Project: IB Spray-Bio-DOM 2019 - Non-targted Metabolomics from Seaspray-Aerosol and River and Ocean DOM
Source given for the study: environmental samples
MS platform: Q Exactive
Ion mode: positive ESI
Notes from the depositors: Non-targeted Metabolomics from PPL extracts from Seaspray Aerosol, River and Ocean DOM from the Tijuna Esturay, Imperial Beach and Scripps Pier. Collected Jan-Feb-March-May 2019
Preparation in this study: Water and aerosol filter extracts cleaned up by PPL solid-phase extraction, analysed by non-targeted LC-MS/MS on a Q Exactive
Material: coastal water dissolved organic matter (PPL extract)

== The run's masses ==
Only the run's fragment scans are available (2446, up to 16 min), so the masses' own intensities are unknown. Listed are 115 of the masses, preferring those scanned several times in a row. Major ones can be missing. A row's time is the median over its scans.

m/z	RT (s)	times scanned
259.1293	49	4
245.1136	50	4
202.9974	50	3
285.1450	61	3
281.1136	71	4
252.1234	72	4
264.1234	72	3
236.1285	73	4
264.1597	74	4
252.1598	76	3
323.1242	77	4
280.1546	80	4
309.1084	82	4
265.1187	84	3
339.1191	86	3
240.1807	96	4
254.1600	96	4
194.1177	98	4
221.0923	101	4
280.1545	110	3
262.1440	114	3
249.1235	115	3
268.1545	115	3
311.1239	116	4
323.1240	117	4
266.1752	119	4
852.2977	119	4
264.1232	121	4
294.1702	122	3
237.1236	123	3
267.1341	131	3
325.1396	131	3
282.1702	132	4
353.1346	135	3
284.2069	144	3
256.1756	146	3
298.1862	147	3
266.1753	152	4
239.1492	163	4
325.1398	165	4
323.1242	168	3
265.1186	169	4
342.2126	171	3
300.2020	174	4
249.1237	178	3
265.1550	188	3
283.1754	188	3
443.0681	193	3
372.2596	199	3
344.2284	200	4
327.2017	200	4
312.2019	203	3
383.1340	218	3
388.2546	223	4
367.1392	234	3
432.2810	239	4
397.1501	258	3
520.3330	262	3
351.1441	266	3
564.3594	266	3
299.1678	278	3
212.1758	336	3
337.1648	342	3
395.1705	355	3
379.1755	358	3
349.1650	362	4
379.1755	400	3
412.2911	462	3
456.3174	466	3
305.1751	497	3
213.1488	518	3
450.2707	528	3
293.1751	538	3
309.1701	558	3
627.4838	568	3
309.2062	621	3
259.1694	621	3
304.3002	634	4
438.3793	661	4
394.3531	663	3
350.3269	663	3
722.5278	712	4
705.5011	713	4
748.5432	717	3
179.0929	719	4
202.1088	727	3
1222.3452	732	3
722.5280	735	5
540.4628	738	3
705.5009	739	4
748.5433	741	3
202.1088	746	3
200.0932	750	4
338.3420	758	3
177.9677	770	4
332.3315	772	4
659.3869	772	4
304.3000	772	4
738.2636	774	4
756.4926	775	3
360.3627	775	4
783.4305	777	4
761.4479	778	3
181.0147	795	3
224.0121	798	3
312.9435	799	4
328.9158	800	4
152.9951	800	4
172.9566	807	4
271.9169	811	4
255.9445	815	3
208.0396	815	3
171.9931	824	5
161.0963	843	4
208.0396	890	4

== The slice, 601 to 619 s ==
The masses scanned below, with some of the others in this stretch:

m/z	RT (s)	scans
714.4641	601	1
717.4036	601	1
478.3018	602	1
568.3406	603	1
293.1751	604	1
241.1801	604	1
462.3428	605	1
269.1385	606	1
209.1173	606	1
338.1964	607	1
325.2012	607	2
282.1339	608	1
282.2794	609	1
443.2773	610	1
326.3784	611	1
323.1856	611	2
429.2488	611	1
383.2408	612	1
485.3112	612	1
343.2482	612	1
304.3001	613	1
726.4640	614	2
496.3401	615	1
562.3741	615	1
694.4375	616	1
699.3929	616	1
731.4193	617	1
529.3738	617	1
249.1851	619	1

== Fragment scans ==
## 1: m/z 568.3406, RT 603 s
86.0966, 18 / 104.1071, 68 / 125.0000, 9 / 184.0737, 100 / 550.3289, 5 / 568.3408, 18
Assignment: [M+H]+ of LPC 22:6, C30H50NO7P (rule-based lipid annotation). Double-bond position and branching are not determined.
Fragment ions: 86.0966 C5H12N+; 104.1071 C5H14NO+; 125.0000 C2H6O4P+; 184.0737 C5H15NO4P+; 550.3289 C30H49NO6P+ (loss of H2O); 568.3408 C30H51NO7P+ precursor

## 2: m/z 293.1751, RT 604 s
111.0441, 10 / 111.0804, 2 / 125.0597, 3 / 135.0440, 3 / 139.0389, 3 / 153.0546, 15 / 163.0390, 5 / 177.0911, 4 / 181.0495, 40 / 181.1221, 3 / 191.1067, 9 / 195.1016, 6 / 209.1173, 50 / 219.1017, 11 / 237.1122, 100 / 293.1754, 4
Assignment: C17H25O4+; most likely C17H24O4 as [M+H]+. No structure assigned.
Fragment ions: 111.0441 C6H7O2+; 153.0546 C8H9O3+; 163.0390 C9H7O3+; 181.0495 C9H9O4+; 191.1067 C12H15O2+; 195.1016 C11H15O3+ (loss of C6H10O); 209.1173 C12H17O3+ (loss of C5H8O); 219.1017 C13H15O3+ (loss of C4H10O); 237.1122 C13H17O4+ (loss of C4H8); 293.1754 C17H25O4+ precursor

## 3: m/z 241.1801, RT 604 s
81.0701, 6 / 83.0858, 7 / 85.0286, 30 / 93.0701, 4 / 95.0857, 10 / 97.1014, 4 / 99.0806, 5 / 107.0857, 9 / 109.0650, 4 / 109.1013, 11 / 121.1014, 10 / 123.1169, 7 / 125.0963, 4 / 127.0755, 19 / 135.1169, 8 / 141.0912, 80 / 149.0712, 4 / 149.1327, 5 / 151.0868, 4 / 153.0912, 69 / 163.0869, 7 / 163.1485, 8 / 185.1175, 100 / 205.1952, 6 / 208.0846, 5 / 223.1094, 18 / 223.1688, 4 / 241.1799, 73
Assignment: Ion formula C14H25O3+; adduct and structure open.
Fragment ions: 81.0701 C6H9+; 83.0858 C6H11+; 85.0286 C4H5O2+; 93.0701 C7H9+; 95.0857 C7H11+; 97.1014 C7H13+; 99.0806 C6H11O+; 107.0857 C8H11+; 109.1013 C8H13+; 121.1014 C9H13+; 123.1169 C9H15+; 127.0755 C7H11O2+; 135.1169 C10H15+; 141.0912 C8H13O2+; 149.1327 C11H17+ (loss of C3H8O3); 153.0912 C9H13O2+ (loss of C5H12O); 163.1485 C12H19+ (loss of C2H6O3); 185.1175 C10H17O3+ (loss of C4H8); 223.1688 C14H23O2+ (loss of H2O); 241.1799 C14H25O3+ precursor

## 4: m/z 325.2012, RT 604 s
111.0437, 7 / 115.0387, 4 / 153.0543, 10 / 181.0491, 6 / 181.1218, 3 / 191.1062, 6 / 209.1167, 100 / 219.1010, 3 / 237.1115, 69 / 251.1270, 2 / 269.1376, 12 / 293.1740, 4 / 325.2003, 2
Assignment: C18H29O5+; most likely C18H28O5 as [M+H]+. No structure assigned.
Fragment ions: 111.0437 C6H7O2+; 115.0387 C5H7O3+; 153.0543 C8H9O3+; 181.0491 C9H9O4+; 191.1062 C12H15O2+; 209.1167 C12H17O3+; 237.1115 C13H17O4+ (loss of C5H12O); 325.2003 C18H29O5+ precursor

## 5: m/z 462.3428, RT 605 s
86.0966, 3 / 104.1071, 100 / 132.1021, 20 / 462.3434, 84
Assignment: Tentatively LDGCC 14:0, CCCCCCCCCCCCCC(=O)OCC(O)COC(OCC[N+](C)(C)C)C(=O)[O-] or a related isomer (C24H47NO7, [M+H]+).
Fragment ions: 104.1071 C5H14NO+; 132.1021 C6H14NO2+; 462.3434 C24H48NO7+ precursor

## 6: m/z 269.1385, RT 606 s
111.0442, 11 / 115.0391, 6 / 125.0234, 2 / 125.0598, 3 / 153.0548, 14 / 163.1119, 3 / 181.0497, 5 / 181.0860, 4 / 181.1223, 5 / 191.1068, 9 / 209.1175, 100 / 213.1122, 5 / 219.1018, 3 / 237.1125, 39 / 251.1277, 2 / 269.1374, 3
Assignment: Ion formula C14H21O5+; adduct and structure open.
Fragment ions: 111.0442 C6H7O2+; 115.0391 C5H7O3+; 153.0548 C8H9O3+; 181.0497 C9H9O4+ (loss of C5H12O); 181.1223 C11H17O2+ (loss of C3H4O3); 191.1068 C12H15O2+ (loss of C2H6O3); 209.1175 C12H17O3+ (loss of C2H4O2); 213.1122 C11H17O4+ (loss of C3H4O); 237.1125 C13H17O4+ (loss of CH4O); 269.1374 C14H21O5+ precursor

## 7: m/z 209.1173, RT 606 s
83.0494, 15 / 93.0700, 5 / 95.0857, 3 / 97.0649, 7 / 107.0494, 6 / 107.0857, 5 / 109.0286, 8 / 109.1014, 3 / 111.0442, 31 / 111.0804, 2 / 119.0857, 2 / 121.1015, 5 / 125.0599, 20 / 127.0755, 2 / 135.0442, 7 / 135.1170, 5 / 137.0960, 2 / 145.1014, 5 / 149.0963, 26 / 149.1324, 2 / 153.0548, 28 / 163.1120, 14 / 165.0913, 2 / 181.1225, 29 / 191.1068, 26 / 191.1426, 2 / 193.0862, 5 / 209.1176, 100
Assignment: Ion formula C12H17O3+; adduct and structure open.
Fragment ions: 83.0494 C5H7O+; 93.0700 C7H9+; 95.0857 C7H11+; 97.0649 C6H9O+; 107.0494 C7H7O+; 107.0857 C8H11+; 109.0286 C6H5O2+; 109.1014 C8H13+; 111.0442 C6H7O2+ (loss of C6H10O); 111.0804 C7H11O+ (loss of C5H6O2); 119.0857 C9H11+ (loss of C3H6O3); 121.1015 C9H13+ (loss of C3H4O3); 125.0599 C7H9O2+ (loss of C5H8O); 127.0755 C7H11O2+ (loss of C5H6O); 135.0442 C8H7O2+ (loss of C4H10O); 135.1170 C10H15+ (loss of C2H2O3); 137.0960 C9H13O+ (loss of C3H4O2); 145.1014 C11H13+ (loss of CH2O2 + H2O); 149.0963 C10H13O+ (loss of C2H4O2); 153.0548 C8H9O3+ (loss of C4H8); 163.1120 C11H15O+ (loss of CH2O2); 165.0913 C10H13O2+ (loss of C2H4O); 181.1225 C11H17O2+ (loss of CO); 191.1068 C12H15O2+ (loss of H2O); 193.0862 C11H13O3+ (loss of CH4); 209.1176 C12H17O3+ precursor

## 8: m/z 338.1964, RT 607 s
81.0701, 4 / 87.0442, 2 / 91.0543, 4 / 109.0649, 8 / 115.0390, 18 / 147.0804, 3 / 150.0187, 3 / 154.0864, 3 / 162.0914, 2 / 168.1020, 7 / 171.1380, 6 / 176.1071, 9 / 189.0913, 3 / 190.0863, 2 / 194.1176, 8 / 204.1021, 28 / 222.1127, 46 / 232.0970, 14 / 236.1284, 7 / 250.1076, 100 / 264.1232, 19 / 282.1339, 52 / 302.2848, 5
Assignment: C18H28NO5+; most likely C18H27NO5 as [M+H]+. No structure assigned.
Fragment ions: 81.0701 C6H9+; 109.0649 C7H9O+; 115.0390 C5H7O3+; 168.1020 C9H14NO2+; 171.1380 C10H19O2+; 176.1071 C11H14NO+; 194.1176 C11H16NO2+; 204.1021 C12H14NO2+; 222.1127 C12H16NO3+; 236.1284 C13H18NO3+; 250.1076 C13H16NO4+ (loss of C5H12O); 264.1232 C14H18NO4+ (loss of C4H10O); 282.1339 C14H20NO5+ (loss of C4H8)

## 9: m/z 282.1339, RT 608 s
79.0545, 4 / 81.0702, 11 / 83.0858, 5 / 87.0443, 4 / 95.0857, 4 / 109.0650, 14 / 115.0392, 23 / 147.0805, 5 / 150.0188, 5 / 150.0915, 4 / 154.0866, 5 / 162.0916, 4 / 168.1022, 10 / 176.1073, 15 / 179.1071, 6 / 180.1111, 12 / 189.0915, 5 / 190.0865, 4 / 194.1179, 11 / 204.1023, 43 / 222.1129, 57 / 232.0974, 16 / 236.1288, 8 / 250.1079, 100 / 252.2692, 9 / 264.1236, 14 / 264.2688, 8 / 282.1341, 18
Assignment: Ion formula C14H20NO5+; adduct and structure open.
Fragment ions: 81.0702 C6H9+; 83.0858 C6H11+; 109.0650 C7H9O+; 115.0392 C5H7O3+; 147.0805 C10H11O+; 150.0188 C7H4NO3+; 154.0866 C8H12NO2+; 162.0916 C10H12NO+; 168.1022 C9H14NO2+; 176.1073 C11H14NO+; 179.1071 C11H15O2+; 189.0915 C12H13O2+ (loss of C2H7NO3); 190.0865 C11H12NO2+ (loss of C3H8O3); 194.1179 C11H16NO2+ (loss of C3H4O3); 204.1023 C12H14NO2+ (loss of C2H6O3); 222.1129 C12H16NO3+ (loss of C2H4O2); 232.0974 C13H14NO3+; 236.1288 C13H18NO3+ (loss of CH2O2); 250.1079 C13H16NO4+ (loss of CH4O); 264.1236 C14H18NO4+ (loss of H2O); 282.1341 C14H20NO5+ precursor

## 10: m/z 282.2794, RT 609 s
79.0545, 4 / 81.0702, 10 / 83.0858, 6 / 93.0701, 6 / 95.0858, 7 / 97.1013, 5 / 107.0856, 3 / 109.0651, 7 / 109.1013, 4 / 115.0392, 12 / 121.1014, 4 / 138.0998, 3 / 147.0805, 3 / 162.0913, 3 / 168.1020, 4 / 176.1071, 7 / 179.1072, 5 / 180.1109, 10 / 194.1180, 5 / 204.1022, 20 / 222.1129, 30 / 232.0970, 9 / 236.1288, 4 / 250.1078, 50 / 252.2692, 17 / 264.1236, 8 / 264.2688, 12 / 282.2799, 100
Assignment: Ion formula C18H36NO+; adduct and structure open.

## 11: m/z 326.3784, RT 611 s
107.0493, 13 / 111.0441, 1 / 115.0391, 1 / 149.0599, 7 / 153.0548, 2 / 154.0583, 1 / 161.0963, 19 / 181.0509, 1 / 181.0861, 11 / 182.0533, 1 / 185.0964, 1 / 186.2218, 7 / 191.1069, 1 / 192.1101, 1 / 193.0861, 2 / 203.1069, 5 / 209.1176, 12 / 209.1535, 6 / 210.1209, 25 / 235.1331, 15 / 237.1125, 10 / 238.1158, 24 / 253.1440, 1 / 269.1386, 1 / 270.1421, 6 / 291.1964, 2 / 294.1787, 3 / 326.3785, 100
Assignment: Tentative composition C22H48N+. Much of the strong signal is not assigned to this ion.

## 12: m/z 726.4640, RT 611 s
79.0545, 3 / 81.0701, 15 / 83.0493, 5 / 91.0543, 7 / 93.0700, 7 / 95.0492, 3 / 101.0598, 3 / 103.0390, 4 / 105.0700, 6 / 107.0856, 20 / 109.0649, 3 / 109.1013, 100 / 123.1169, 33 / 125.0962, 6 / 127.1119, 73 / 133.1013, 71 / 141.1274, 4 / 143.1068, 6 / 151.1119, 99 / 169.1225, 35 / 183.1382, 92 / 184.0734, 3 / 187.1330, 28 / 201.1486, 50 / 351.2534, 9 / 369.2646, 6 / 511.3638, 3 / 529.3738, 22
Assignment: Candidate ion formulas, none certain: C35H68NO14+ 0.66. If right, neutral C35H64O14, [M+NH4]+. Assuming C35H68NO14+: fragment formulas: 529.3738 C29H53O8+, 369.2646 C21H37O5+, 351.2534 C21H35O4+, 201.1486 C11H21O3+, 187.1330 C10H19O3+, 183.1382 C11H19O2+, 169.1225 C10H17O2+, 151.1119 C10H15O+, 143.1068 C8H15O2+, 133.1013 C10H13+, 127.1119 C8H15O+, 125.0962 C8H13O+, 123.1169 C9H15+, 109.1013 C8H13+, 107.0856 C8H11+, 105.0700 C8H9+, 93.0700 C7H9+, 91.0543 C7H7+, 83.0493 C5H7O+, 81.0701 C6H9+.

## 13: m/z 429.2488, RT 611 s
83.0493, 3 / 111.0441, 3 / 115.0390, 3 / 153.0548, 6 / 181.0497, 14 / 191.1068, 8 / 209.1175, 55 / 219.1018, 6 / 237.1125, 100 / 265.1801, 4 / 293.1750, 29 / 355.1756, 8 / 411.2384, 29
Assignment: Ion formula C22H37O8+; adduct and structure open.
Fragment ions: 153.0548 C8H9O3+; 181.0497 C9H9O4+; 191.1068 C12H15O2+; 209.1175 C12H17O3+; 219.1018 C13H15O3+; 237.1125 C13H17O4+; 293.1750 C17H25O4+; 355.1756 C18H27O7+ (loss of C4H10O); 411.2384 C22H35O7+ (loss of H2O)

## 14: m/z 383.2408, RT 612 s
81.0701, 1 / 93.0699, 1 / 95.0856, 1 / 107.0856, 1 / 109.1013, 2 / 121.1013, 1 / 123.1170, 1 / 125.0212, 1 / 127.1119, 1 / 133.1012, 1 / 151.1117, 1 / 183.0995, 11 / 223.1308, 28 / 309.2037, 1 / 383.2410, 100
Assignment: C19H36NaO6+; most likely C19H36O6 as [M+Na]+. No structure assigned. Likely class: Fatty Acyls.
Fragment ions: 109.1013 C8H13+; 133.1012 C10H13+; 183.0995 C8H16NaO3+; 223.1308 C11H20NaO3+; 383.2410 C19H36NaO6+ precursor

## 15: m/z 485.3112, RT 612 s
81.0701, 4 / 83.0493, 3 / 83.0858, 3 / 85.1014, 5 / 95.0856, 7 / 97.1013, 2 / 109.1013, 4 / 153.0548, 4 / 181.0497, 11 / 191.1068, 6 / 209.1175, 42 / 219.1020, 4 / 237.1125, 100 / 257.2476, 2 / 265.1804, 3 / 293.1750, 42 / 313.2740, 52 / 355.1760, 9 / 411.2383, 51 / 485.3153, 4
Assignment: C26H45O8+; most likely C26H44O8 as [M+H]+. No structure assigned. Likely class: Carboxylic acids and derivatives.
Possible structures for C26H44O8 [M+H]+ (probability): tetrabutyl cyclohexane-1,2,4,5-tetracarboxylate, CCCCOC(=O)C1CC(C(=O)OCCCC)C(C(=O)OCCCC)CC1C(=O)OCCCC 20%; CC(C)COC(=O)C1CC(C(=O)OCC(C)C)C(C(=O)OCC(C)C)CC1C(=O)OCC(C)C 16%; tetrabutyl cyclohexane-1,1,2,2-tetracarboxylate, CCCCOC(=O)C1(C(=O)OCCCC)CCCCC1(C(=O)OCCCC)C(=O)OCCCC 4%; CC(C)COC(=O)C1(C(=O)OCC(C)C)CCCCC1(C(=O)OCC(C)C)C(=O)OCC(C)C 3%; something else 57%
Fragment ions: 85.1014 C6H13+; 95.0856 C7H11+; 181.0497 C9H9O4+; 191.1068 C12H15O2+; 209.1175 C12H17O3+; 219.1020 C13H15O3+; 237.1125 C13H17O4+; 293.1750 C17H25O4+; 313.2740 C19H37O3+; 355.1760 C18H27O7+; 411.2383 C22H35O7+ (loss of C4H10O); 485.3153 C26H45O8+ precursor

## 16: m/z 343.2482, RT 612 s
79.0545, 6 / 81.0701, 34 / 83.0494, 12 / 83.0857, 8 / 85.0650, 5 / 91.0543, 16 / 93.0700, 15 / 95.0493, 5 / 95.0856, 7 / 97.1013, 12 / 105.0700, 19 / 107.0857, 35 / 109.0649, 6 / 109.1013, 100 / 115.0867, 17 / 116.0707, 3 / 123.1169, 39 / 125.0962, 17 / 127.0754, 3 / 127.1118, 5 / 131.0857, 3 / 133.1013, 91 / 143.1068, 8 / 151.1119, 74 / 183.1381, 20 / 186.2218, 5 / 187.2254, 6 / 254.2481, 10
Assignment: C19H35O5+; most likely C19H34O5 as [M+H]+. No structure assigned.
Fragment ions: 79.0545 C6H7+; 81.0701 C6H9+; 83.0494 C5H7O+; 83.0857 C6H11+; 85.0650 C5H9O+; 91.0543 C7H7+; 93.0700 C7H9+; 95.0493 C6H7O+; 95.0856 C7H11+; 97.1013 C7H13+; 105.0700 C8H9+; 107.0857 C8H11+; 109.0649 C7H9O+; 109.1013 C8H13+; 123.1169 C9H15+; 125.0962 C8H13O+; 127.1118 C8H15O+; 133.1013 C10H13+; 143.1068 C8H15O2+; 151.1119 C10H15O+; 183.1381 C11H19O2+

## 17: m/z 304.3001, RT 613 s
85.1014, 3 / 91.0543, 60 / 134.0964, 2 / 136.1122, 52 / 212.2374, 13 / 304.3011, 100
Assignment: Ion formula C21H38N+; adduct and structure open. Likely class: Benzene and substituted derivatives.
Fragment ions: 85.1014 C6H13+; 91.0543 C7H7+; 136.1122 C9H14N+; 212.2374 C14H30N+ (loss of C7H8); 304.3011 C21H38N+ precursor

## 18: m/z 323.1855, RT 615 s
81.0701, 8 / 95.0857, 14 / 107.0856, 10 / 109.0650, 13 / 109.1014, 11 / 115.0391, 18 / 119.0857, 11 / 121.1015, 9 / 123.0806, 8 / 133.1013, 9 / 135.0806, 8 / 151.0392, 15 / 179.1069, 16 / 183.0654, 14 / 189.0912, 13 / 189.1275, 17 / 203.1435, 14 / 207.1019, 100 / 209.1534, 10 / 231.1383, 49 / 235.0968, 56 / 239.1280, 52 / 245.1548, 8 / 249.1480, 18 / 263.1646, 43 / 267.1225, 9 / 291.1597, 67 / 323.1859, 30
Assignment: C18H27O5+; most likely C18H26O5 as [M+H]+. No structure assigned.
Fragment ions: 81.0701 C6H9+; 95.0857 C7H11+; 107.0856 C8H11+; 109.0650 C7H9O+; 109.1014 C8H13+; 115.0391 C5H7O3+; 119.0857 C9H11+; 121.1015 C9H13+; 123.0806 C8H11O+; 133.1013 C10H13+; 135.0806 C9H11O+; 151.0392 C8H7O3+; 179.1069 C11H15O2+; 183.0654 C9H11O4+; 189.0912 C12H13O2+; 189.1275 C13H17O+; 203.1435 C14H19O+; 207.1019 C12H15O3+; 209.1534 C13H21O2+; 231.1383 C15H19O2+ (loss of C3H8O3); 235.0968 C13H15O4+ (loss of C5H12O); 239.1280 C13H19O4+ (loss of C5H8O); 245.1548 C16H21O2+ (loss of C2H6O3); 249.1480 C15H21O3+ (loss of C3H6O2); 263.1646 C16H23O3+ (loss of C2H4O2); 267.1225 C14H19O5+ (loss of C4H8); 291.1597 C17H23O4+ (loss of CH4O); 323.1859 C18H27O5+ precursor

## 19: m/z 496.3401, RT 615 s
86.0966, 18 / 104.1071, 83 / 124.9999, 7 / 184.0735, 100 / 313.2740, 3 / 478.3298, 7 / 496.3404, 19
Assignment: Fragments are those of a lysophosphatidylcholine. Mass fits LPC 16:0, C24H50NO7P, as [M+H]+. The spectrum gives chain length, not branching or attachment site.
Fragment ions: 86.0966 C5H12N+; 104.1071 C5H14NO+; 124.9999 C2H6O4P+; 184.0735 C5H15NO4P+; 478.3298 C24H49NO6P+ (loss of H2O); 496.3404 C24H51NO7P+ precursor

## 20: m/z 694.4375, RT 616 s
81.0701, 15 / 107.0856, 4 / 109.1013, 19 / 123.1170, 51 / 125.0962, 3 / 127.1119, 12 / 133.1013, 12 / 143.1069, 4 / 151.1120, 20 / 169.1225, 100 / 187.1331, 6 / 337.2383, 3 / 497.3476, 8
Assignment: Candidate ion formulas, none certain: C34H64NO13+ 0.72. If right, neutral C34H60O13, [M+NH4]+. Assuming C34H64NO13+: fragments: 497.3476 C28H49O7+, 187.1331 C10H19O3+, 169.1225 C10H17O2+, 151.1120 C10H15O+, 133.1013 C10H13+, 127.1119 C8H15O+, 123.1170 C9H15+, 109.1013 C8H13+, 81.0701 C6H9+.

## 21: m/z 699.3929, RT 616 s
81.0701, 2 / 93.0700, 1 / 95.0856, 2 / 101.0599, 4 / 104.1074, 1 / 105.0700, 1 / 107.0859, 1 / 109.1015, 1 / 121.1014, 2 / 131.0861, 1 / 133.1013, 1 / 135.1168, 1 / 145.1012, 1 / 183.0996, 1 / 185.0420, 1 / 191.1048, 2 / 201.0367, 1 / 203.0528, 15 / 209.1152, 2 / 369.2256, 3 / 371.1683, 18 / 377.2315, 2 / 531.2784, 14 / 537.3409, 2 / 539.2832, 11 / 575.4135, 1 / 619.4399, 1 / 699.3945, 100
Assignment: Tentative composition C34H60NaO13+.
Fragment ions: 81.0701 C6H9+; 93.0700 C7H9+; 95.0856 C7H11+; 101.0599 C5H9O2+; 105.0700 C8H9+; 107.0859 C8H11+; 109.1015 C8H13+; 121.1014 C9H13+; 131.0861 C10H11+; 133.1013 C10H13+; 135.1168 C10H15+; 145.1012 C11H13+; 183.0996 C8H16NaO3+; 185.0420 C6H10NaO5+; 191.1048 C10H16NaO2+; 201.0367 C6H10NaO6+; 203.0528 C6H12NaO6+; 209.1152 C10H18NaO3+; 369.2256 C18H34NaO6+; 371.1683 C16H28NaO8+; 531.2784 C24H44NaO11+; 537.3409 C28H50NaO8+; 539.2832 C26H44NaO10+; 699.3945 C34H60NaO13+ precursor

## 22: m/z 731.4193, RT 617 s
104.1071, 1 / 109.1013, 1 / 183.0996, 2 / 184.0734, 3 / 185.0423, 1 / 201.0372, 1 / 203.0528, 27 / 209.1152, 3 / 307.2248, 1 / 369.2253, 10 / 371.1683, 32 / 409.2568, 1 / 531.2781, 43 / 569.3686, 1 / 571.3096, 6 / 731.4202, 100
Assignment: Candidate ion formulas, none certain: C35H64NaO14+ 0.11.

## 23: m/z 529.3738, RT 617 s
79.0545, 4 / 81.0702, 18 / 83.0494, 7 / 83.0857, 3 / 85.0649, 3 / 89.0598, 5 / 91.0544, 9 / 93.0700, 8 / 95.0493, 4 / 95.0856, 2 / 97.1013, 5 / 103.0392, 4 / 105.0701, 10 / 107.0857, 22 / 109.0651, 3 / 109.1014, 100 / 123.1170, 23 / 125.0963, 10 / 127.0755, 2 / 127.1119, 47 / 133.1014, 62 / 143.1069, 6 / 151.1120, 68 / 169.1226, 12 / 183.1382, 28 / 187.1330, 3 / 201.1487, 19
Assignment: Ion formula C29H53O8+; adduct and structure open.
Fragment ions: 81.0702 C6H9+; 83.0494 C5H7O+; 91.0544 C7H7+; 93.0700 C7H9+; 95.0493 C6H7O+; 97.1013 C7H13+; 105.0701 C8H9+; 107.0857 C8H11+; 109.1014 C8H13+; 123.1170 C9H15+; 125.0963 C8H13O+; 127.1119 C8H15O+; 133.1014 C10H13+; 143.1069 C8H15O2+; 151.1120 C10H15O+; 169.1226 C10H17O2+; 183.1382 C11H19O2+; 201.1487 C11H21O3+

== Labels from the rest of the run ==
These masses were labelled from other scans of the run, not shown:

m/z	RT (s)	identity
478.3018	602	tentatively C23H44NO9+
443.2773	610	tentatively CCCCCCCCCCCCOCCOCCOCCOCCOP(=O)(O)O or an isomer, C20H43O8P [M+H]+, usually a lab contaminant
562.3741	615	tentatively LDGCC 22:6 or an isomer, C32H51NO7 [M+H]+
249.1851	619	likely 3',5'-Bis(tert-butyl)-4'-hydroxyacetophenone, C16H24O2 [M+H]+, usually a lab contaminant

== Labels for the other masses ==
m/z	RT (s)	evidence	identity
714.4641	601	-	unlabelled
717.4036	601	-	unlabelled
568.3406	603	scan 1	LPC 22:6, C30H50NO7P [M+H]+
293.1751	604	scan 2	probably C17H24O4 [M+H]+
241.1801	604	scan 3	C14H25O3+
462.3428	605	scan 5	tentatively LDGCC 14:0 or an isomer, C24H47NO7 [M+H]+
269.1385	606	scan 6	C14H21O5+
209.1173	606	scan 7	C12H17O3+
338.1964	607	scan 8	probably C18H27NO5 [M+H]+
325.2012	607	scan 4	probably C18H28O5 [M+H]+
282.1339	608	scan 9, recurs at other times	C14H20NO5+ (perhaps background, or a peak's tail)
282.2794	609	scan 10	probably C18H36NO+
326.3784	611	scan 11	tentatively C22H48N+ (the spectrum may be mixed)
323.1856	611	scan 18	probably C18H26O5 [M+H]+
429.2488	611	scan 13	C22H37O8+
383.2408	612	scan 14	probably C19H36O6 [M+Na]+
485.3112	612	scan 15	probably C26H44O8 [M+H]+
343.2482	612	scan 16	probably C19H34O5 [M+H]+
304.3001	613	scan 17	C21H38N+
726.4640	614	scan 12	unlabelled
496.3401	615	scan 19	LPC 16:0, C24H50NO7P [M+H]+
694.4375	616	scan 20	unlabelled
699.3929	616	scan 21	tentatively C34H60NaO13+
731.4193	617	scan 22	unlabelled
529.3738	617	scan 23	C29H53O8+